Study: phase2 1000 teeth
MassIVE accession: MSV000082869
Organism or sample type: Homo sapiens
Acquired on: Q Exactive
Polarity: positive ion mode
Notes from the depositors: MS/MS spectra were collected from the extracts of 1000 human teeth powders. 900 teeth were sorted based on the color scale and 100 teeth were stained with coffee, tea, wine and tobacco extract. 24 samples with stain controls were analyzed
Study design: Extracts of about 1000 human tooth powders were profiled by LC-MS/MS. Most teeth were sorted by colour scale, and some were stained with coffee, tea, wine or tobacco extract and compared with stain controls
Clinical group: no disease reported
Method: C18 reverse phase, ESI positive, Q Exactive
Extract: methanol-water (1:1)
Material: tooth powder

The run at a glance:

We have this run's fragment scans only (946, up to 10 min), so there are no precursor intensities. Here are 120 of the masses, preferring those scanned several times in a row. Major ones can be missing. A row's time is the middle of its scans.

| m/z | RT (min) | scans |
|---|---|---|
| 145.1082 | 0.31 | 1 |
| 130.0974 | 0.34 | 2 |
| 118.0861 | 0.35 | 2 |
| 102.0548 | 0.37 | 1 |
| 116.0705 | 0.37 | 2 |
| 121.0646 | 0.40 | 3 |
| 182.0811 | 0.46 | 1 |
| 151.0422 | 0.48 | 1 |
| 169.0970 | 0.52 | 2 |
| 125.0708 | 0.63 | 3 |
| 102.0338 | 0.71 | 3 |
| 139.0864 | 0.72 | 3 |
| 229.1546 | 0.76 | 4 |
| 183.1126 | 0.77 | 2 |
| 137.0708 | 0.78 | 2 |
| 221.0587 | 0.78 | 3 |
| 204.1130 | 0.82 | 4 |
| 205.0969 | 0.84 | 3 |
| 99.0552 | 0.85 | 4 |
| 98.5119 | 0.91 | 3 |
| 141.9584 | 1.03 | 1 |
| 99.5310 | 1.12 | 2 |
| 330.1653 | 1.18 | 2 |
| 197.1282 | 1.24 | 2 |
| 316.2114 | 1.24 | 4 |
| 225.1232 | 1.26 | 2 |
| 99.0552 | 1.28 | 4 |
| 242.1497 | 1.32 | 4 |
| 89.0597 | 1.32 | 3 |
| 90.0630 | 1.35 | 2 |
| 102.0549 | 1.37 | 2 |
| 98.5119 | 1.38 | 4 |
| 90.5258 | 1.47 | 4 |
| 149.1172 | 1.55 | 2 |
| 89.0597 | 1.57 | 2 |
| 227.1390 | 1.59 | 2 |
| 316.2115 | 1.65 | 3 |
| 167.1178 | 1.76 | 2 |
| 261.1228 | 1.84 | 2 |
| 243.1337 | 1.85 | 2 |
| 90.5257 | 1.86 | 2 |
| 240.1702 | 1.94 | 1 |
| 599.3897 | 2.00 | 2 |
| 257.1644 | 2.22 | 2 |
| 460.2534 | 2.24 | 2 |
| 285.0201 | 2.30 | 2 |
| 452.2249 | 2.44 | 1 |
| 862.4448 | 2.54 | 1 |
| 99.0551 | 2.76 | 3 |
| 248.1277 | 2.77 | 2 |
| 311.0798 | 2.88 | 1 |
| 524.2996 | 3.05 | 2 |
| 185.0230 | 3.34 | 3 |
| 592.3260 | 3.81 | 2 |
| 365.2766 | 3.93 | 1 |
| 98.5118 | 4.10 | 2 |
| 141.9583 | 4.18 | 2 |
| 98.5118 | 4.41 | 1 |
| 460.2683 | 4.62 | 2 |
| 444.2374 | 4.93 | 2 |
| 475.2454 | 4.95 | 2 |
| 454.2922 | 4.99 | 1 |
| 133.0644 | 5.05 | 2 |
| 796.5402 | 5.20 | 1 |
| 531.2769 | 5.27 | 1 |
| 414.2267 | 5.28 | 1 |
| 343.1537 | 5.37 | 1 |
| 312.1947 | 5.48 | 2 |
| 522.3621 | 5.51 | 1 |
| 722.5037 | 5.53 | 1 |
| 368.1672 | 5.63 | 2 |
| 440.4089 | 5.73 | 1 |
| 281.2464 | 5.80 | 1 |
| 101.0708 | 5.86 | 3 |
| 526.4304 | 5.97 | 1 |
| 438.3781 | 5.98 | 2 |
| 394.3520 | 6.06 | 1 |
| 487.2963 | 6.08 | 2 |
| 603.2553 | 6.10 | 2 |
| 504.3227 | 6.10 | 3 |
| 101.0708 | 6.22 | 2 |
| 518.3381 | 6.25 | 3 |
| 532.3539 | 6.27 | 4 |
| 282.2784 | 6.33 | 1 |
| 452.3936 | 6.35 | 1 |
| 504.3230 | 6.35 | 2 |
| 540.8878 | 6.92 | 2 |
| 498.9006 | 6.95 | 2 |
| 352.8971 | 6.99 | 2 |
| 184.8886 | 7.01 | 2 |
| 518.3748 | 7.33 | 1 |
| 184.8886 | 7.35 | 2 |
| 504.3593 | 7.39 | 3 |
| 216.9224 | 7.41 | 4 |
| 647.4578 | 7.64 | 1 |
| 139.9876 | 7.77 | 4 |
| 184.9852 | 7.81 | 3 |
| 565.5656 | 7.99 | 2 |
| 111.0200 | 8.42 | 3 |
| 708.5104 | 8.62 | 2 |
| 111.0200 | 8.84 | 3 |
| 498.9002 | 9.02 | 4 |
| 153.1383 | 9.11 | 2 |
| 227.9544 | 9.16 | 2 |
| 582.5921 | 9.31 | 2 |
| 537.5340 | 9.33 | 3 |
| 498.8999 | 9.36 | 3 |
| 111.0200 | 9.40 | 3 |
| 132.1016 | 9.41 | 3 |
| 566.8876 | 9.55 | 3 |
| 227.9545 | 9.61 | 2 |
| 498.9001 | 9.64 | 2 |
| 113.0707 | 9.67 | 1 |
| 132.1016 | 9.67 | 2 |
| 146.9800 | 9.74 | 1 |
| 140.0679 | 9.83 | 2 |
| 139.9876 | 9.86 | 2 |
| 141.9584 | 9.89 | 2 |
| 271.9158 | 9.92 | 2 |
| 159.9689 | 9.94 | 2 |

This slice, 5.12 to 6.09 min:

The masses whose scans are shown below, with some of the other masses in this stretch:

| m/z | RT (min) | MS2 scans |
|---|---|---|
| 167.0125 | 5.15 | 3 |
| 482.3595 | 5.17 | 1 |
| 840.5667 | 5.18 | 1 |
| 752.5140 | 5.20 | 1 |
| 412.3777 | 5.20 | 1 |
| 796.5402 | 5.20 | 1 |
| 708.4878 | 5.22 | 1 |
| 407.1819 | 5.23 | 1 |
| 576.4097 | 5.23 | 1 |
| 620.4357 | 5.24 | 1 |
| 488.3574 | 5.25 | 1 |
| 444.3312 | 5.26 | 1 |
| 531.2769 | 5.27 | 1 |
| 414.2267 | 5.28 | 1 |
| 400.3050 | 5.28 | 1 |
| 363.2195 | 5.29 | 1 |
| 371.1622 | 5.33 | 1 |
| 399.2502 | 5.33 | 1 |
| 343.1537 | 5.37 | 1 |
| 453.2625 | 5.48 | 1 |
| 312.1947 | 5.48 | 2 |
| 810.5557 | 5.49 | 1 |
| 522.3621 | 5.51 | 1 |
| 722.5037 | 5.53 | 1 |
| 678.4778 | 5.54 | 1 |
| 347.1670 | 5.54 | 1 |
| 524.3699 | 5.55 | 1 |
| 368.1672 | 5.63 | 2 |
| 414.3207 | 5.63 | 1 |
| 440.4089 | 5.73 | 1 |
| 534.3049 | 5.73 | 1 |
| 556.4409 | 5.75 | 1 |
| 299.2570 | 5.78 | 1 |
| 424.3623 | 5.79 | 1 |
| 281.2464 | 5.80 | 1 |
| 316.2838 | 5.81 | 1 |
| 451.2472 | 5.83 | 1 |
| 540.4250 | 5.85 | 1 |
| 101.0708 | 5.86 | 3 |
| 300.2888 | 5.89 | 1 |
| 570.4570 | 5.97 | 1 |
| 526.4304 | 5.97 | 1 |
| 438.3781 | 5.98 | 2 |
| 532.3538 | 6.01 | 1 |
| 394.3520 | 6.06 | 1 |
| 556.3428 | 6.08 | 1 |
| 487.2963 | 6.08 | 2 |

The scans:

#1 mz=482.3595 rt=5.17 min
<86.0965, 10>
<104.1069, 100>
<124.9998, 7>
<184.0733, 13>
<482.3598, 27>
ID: Peaks explained: 184.0733 C5H15NO4P+, 104.1069 C5H14NO+, 86.0965 C5H12N+. Probably LPC O-16:0, C24H52NO6P, as [M+H]+. Estimated probability 0.84.

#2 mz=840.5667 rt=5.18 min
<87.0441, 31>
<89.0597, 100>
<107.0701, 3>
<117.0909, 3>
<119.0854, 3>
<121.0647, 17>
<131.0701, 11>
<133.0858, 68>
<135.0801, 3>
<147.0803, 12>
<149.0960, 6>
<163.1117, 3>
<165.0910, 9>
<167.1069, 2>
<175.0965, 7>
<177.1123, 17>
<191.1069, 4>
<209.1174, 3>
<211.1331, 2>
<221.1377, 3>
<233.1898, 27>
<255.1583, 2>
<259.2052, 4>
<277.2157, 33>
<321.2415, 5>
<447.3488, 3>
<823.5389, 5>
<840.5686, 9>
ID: Ion C42H82NO15+, likely [M+NH4]+ of C42H78O15; structure open. Estimated probability 0.74.

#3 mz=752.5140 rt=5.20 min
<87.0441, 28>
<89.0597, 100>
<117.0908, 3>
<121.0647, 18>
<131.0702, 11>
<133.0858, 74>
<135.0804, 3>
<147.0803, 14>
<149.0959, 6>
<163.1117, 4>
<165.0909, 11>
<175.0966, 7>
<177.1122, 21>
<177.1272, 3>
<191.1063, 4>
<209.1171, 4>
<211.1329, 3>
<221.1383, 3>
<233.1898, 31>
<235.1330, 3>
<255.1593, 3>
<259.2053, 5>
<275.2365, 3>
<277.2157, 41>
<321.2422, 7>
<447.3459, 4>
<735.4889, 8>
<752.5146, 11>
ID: Tentatively CC(C)(C)CC(C)(C)c1ccc(OCCOCCOCCOCCOCCOCCOCCOCCOCCOCCOCCOCCO)cc1 (C38H70O13, [M+NH4]+). Estimated probability 0.59. Class: Benzene and substituted derivatives.
Candidates for C38H70O13 [M+NH4]+, with the chance of each:
- CC(C)(C)CC(C)(C)c1ccc(OCCOCCOCCOCCOCCOCCOCCOCCOCCOCCOCCOCCO)cc1 0.59
- CCCCCCCCc1ccc(OCCOCCOCCOCCOCCOCCOCCOCCOCCOCCOCCOCCO)cc1 0.08
- other 0.33

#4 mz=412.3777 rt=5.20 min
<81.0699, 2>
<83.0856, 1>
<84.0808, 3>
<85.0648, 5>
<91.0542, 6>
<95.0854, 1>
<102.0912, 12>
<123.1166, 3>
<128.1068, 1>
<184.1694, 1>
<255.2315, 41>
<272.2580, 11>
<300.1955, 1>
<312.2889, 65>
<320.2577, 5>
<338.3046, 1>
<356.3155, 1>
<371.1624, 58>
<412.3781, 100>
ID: Ion C25H50NO3+, likely [M+H]+ of C25H49NO3; structure open. Estimated probability 0.87. Class: Fatty Acyls.
Candidates for C25H49NO3 [M+H]+, with the chance of each:
- CCCCCCCCCCCCCC(=O)OCCN1C(C)(C)CC(O)CC1(C)C (in silico) 0.18
- other 0.82

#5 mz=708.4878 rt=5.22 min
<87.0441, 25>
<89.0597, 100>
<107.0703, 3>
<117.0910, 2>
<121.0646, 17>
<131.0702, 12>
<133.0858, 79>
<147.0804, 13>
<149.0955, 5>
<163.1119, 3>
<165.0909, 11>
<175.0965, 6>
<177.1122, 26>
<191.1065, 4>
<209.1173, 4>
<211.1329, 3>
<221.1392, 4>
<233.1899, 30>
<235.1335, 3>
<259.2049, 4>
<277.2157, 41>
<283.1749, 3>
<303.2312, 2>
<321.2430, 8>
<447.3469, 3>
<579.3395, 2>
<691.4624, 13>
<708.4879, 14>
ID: Neutral losses: NH3 to 691.4624. Tentatively Octoxynol-11, CC(C)(C)CC(C)(C)c1ccc(OCCOCCOCCOCCOCCOCCOCCOCCOCCOCCOCCO)cc1 (C36H66O12, [M+NH4]+). Estimated probability 0.58.
Candidates for C36H66O12 [M+NH4]+, with the chance of each:
- Octoxynol-11, CC(C)(C)CC(C)(C)c1ccc(OCCOCCOCCOCCOCCOCCOCCOCCOCCOCCOCCO)cc1 0.58
- CCCCCCCCc1ccc(OCCOCCOCCOCCOCCOCCOCCOCCOCCOCCOCCO)cc1 0.08
- other 0.34

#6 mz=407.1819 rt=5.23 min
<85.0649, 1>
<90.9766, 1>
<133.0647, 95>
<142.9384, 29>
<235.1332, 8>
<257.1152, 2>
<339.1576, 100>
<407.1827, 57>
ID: Best ion formula, uncertain: C23H28NaO5+. This ion alone may not settle the call. Estimated probability 0.65.

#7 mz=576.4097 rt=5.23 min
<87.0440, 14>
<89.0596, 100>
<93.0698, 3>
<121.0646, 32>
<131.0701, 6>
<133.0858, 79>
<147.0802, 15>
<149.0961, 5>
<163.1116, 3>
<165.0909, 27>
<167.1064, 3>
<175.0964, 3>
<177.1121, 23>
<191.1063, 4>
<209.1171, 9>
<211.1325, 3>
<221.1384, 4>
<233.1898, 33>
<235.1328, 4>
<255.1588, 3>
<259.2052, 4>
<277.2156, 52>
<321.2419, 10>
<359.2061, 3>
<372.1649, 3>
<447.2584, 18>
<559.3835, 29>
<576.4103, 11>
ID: Neutral losses: NH3 to 559.3835. Tentatively Anapoe-X-114, CC(C)(C)CC(C)(C)c1ccc(OCCOCCOCCOCCOCCOCCOCCOCCO)cc1 (C30H54O9, [M+NH4]+). Estimated probability 0.53.
Candidates for C30H54O9 [M+NH4]+, with the chance of each:
- Anapoe-X-114, CC(C)(C)CC(C)(C)c1ccc(OCCOCCOCCOCCOCCOCCOCCOCCO)cc1 0.53
- CCCCCCCCc1ccc(OCCOCCOCCOCCOCCOCCOCCOCCO)cc1 0.11
- other 0.36

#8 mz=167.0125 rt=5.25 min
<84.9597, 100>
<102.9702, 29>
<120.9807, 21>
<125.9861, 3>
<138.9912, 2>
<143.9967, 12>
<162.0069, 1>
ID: Reads as inorganic or metal-containing ion. Estimated probability 0.80.

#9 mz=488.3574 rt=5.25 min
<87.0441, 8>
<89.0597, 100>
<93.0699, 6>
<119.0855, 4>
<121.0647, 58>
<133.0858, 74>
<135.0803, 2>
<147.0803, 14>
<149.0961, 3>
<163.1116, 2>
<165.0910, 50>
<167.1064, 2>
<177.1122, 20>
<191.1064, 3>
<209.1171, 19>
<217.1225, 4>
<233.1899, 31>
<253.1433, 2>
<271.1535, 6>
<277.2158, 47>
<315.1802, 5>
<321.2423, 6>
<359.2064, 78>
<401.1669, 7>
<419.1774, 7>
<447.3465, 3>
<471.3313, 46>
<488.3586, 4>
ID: Neutral losses: NH3 to 471.3313. Assigned ions: 359.2064 C18H31O7+, 121.0647 C8H9O+. Likely CC(C)(C)CC(C)(C)c1ccc(OCCOCCOCCOCCOCCOCCO)cc1 (C26H46O7, [M+NH4]+). Estimated probability 0.78. Class: Benzene and substituted derivatives.
Candidates for C26H46O7 [M+NH4]+, with the chance of each:
- CC(C)(C)CC(C)(C)c1ccc(OCCOCCOCCOCCOCCOCCO)cc1 0.78
- other 0.22

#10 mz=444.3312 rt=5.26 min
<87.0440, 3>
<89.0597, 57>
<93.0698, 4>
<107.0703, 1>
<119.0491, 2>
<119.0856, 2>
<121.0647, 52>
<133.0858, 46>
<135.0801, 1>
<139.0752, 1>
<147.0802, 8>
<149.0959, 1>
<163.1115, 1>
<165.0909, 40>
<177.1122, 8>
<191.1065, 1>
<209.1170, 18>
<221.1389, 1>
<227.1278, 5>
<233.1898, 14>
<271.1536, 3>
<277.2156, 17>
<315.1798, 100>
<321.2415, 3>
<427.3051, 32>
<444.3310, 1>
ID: Neutral losses: NH3 to 427.3051. Likely CC(C)(C)CC(C)(C)c1ccc(OCCOCCOCCOCCOCCO)cc1 (C24H42O6, [M+NH4]+). Estimated probability 0.77. Class: Benzene and substituted derivatives.
Candidates for C24H42O6 [M+NH4]+, with the chance of each:
- CC(C)(C)CC(C)(C)c1ccc(OCCOCCOCCOCCOCCO)cc1 0.77
- other 0.23

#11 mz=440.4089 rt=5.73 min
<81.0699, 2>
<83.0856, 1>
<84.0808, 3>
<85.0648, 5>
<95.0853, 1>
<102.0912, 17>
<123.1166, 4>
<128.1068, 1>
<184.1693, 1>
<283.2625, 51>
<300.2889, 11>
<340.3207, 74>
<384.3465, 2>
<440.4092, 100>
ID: Ion C27H54NO3+, likely [M+H]+ of C27H53NO3; structure open. Estimated probability 0.98. Class: Fatty Acyls.
Candidates for C27H53NO3 [M+H]+, with the chance of each:
- CCCCCCCCCCCCCCCC(=O)OCCN1C(C)(C)CC(O)CC1(C)C (in silico) 0.20
- other 0.80

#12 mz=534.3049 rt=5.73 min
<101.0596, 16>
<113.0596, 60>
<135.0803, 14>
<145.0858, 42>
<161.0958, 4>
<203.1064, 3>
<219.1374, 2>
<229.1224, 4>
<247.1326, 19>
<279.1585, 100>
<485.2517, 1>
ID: Ion C29H44NO8+, likely [M+NH4]+ of C29H40O8; structure open. Estimated probability 0.97. Class: Benzene and substituted derivatives.

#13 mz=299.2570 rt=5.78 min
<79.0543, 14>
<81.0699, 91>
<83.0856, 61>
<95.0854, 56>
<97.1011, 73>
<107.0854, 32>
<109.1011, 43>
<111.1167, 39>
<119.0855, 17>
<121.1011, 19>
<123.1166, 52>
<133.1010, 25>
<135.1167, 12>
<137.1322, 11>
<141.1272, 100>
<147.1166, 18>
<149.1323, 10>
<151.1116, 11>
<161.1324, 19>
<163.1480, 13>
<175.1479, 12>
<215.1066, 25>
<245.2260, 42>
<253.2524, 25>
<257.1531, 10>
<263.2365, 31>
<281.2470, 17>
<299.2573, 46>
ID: Ion formula C18H35O3+; adduct and structure open. Estimated probability 1.00.

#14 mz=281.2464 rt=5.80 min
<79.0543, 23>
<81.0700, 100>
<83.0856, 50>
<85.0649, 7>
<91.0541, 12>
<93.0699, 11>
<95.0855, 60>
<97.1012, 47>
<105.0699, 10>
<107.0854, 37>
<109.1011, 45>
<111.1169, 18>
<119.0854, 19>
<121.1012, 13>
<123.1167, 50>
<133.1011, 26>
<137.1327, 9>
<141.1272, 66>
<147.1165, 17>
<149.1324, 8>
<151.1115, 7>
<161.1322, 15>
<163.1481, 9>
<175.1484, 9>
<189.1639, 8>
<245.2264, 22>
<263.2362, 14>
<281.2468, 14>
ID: Ion formula C18H33O2+; adduct and structure open. Estimated probability 1.00.

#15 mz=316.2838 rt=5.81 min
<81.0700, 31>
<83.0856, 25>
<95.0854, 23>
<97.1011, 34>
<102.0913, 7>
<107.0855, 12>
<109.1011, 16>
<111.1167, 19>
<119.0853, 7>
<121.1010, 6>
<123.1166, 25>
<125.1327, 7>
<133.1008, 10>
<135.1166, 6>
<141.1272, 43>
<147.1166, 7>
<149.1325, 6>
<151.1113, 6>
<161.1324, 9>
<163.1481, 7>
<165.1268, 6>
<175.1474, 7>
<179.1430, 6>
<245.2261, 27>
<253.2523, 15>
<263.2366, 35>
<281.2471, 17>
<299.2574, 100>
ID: Ion formula C18H38NO3+; adduct and structure open. Estimated probability 1.00.

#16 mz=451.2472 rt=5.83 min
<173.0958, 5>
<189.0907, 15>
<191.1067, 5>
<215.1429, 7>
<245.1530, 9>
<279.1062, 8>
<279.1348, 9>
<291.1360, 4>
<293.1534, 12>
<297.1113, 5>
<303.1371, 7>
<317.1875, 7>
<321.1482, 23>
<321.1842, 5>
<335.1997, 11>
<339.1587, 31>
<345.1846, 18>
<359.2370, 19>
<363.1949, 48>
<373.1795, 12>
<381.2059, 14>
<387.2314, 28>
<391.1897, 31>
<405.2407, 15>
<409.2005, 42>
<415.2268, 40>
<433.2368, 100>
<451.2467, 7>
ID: Ion formula C28H35O5+; adduct and structure open. Estimated probability 0.98.

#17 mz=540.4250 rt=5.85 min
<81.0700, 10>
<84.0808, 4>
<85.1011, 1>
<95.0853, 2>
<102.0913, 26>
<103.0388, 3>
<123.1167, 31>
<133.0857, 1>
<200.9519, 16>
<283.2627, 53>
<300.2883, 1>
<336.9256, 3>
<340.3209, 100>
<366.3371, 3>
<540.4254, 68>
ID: Ion formula C31H58NO6+; adduct and structure open. Estimated probability 0.99. Class: Fatty Acyls.

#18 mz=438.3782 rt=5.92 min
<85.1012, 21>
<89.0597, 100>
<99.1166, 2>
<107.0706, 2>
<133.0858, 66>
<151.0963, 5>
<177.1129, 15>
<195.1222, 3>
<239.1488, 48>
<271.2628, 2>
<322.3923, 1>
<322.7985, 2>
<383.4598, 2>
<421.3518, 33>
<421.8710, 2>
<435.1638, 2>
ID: Assigned product ions: 421.3518 C23H49O6+, 239.1488 C10H23O6+. Ion C23H52NO6+, likely [M+NH4]+ of C23H48O6; structure open. Estimated probability 0.98.

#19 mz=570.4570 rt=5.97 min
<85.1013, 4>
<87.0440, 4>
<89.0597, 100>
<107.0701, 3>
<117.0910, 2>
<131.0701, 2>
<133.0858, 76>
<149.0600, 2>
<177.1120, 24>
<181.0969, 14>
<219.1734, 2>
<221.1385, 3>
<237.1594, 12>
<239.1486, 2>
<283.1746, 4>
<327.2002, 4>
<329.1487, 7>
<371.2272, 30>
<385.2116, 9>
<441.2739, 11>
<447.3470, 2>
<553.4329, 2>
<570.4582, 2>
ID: Ion C29H64NO9+, likely [M+NH4]+ of C29H60O9; structure open. Estimated probability 0.93. Class: Organooxygen compounds.
Candidates for C29H60O9 [M+NH4]+, with the chance of each:
- CCCCCCCCCCCC(C)OCCOCCOCCOCCOCCOCCOCCOCCO 0.26
- CCCCCCCCCCCCCOCCOCCOCCOCCOCCOCCOCCOCCO 0.14
- CCCCCCCCCCC(CC)OCCOCCOCCOCCOCCOCCOCCOCCO (in silico) 0.04
- CCCCCCC(CCCCCC)OCCOCCOCCOCCOCCOCCOCCOCCO (in silico) 0.03
- other 0.53

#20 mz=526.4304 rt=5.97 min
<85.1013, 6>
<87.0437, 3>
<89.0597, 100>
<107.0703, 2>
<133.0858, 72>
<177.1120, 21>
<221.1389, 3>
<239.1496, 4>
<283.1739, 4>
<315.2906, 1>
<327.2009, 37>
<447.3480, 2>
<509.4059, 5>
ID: Ion C27H60NO8+, likely [M+NH4]+ of C27H56O8; structure open. Estimated probability 0.99.
Candidates for C27H56O8 [M+NH4]+, with the chance of each:
- CCCCCCCCCCCCCOCCOCCOCCOCCOCCOCCOCCO 0.19
- CCCCCCCCCCCC(C)OCCOCCOCCOCCOCCOCCOCCO (in silico) 0.10
- other 0.71

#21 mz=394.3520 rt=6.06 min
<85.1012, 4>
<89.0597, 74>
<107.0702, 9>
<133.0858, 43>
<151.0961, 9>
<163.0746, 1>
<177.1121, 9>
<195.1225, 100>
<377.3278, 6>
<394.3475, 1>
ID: Ion C21H48NO5+, likely [M+NH4]+ of C21H44O5; structure open. Estimated probability 0.98. Class: Organooxygen compounds.
Candidates for C21H44O5 [M+NH4]+, with the chance of each:
- 2-[2-[2-(2-tridecoxyethoxy)ethoxy]ethoxy]ethanol, CCCCCCCCCCCCCOCCOCCOCCOCCO 0.13
- 2-[2-[2-(2-tridecan-7-yloxyethoxy)ethoxy]ethoxy]ethanol, CCCCCCC(CCCCCC)OCCOCCOCCOCCO 0.06
- CCCCCCCCCCCC(C)OCCOCCOCCOCCO (in silico) 0.04
- other 0.77

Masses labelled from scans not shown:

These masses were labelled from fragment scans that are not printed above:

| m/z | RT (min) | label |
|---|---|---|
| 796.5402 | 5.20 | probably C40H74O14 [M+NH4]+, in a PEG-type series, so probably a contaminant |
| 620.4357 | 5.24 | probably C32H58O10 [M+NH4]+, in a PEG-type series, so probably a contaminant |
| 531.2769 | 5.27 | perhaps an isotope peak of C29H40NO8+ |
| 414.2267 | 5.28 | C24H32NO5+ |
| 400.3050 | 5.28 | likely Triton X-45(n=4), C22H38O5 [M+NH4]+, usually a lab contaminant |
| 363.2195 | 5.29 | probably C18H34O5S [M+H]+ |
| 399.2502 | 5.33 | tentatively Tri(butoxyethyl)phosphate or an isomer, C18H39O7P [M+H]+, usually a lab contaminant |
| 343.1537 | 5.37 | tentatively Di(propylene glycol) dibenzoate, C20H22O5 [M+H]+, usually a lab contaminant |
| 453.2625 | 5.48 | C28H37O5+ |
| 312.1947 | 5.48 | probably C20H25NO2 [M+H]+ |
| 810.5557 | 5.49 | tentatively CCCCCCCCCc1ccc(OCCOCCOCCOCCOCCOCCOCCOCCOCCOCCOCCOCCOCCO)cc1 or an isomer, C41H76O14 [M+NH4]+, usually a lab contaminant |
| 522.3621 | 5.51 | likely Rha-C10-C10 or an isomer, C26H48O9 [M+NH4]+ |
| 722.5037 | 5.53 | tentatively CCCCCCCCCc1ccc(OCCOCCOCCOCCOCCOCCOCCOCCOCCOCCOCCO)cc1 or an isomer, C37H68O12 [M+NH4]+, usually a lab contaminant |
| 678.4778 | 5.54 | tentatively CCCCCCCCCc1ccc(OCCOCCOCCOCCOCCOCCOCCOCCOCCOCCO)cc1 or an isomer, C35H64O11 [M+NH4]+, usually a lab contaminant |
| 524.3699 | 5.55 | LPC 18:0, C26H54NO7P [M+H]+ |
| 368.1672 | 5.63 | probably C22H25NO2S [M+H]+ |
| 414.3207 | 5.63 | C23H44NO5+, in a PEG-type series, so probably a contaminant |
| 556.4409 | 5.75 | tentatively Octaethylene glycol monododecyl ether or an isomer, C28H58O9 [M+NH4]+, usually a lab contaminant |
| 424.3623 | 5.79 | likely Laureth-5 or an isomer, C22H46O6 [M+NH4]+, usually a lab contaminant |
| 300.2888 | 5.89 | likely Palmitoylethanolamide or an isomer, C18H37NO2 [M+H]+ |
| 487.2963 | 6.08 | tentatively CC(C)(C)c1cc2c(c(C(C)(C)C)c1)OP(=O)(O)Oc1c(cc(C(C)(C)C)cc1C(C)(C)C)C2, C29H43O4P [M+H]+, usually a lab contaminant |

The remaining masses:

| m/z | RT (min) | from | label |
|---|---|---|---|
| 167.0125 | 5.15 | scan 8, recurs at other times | probably an inorganic or metal-containing ion (perhaps background, or a peak's tail) |
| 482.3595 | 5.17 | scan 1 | likely LPC O-16:0, C24H52NO6P [M+H]+ |
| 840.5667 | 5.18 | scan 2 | probably C42H78O15 [M+NH4]+, in a PEG-type series, so probably a contaminant |
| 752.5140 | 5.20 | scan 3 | tentatively CC(C)(C)CC(C)(C)c1ccc(OCCOCCOCCOCCOCCOCCOCCOCCOCCOCCOCCOCCO)cc1, C38H70O13 [M+NH4]+, usually a lab contaminant |
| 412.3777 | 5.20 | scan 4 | probably C25H49NO3 [M+H]+ |
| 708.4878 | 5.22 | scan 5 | tentatively Octoxynol-11, C36H66O12 [M+NH4]+, usually a lab contaminant |
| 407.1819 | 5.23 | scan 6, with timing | tentatively C23H28NaO5+, though it may just be [M+2Na-H]+ of the molecule that gives 363.2195 (C18H34O5S) |
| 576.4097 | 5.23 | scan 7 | tentatively Anapoe-X-114, C30H54O9 [M+NH4]+, usually a lab contaminant |
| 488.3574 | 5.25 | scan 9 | likely CC(C)(C)CC(C)(C)c1ccc(OCCOCCOCCOCCOCCOCCO)cc1, C26H46O7 [M+NH4]+, usually a lab contaminant |
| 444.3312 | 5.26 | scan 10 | likely CC(C)(C)CC(C)(C)c1ccc(OCCOCCOCCOCCOCCO)cc1, C24H42O6 [M+NH4]+, usually a lab contaminant |
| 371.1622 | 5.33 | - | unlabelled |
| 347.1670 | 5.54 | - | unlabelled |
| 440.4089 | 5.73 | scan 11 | probably C27H53NO3 [M+H]+ |
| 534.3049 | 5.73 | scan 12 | probably C29H40O8 [M+NH4]+ |
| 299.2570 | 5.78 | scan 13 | C18H35O3+ |
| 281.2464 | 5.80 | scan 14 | C18H33O2+ |
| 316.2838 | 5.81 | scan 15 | C18H38NO3+ |
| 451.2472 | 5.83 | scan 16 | C28H35O5+ |
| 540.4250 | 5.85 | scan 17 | C31H58NO6+ |
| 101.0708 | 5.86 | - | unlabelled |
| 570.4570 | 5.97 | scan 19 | probably C29H60O9 [M+NH4]+, in a PEG-type series, so probably a contaminant |
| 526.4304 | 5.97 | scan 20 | probably C27H56O8 [M+NH4]+, in a PEG-type series, so probably a contaminant |
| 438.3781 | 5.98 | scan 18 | probably C23H48O6 [M+NH4]+, in a PEG-type series, so probably a contaminant |
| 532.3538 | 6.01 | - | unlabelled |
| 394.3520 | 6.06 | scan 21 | probably C21H44O5 [M+NH4]+, in a PEG-type series, so probably a contaminant |
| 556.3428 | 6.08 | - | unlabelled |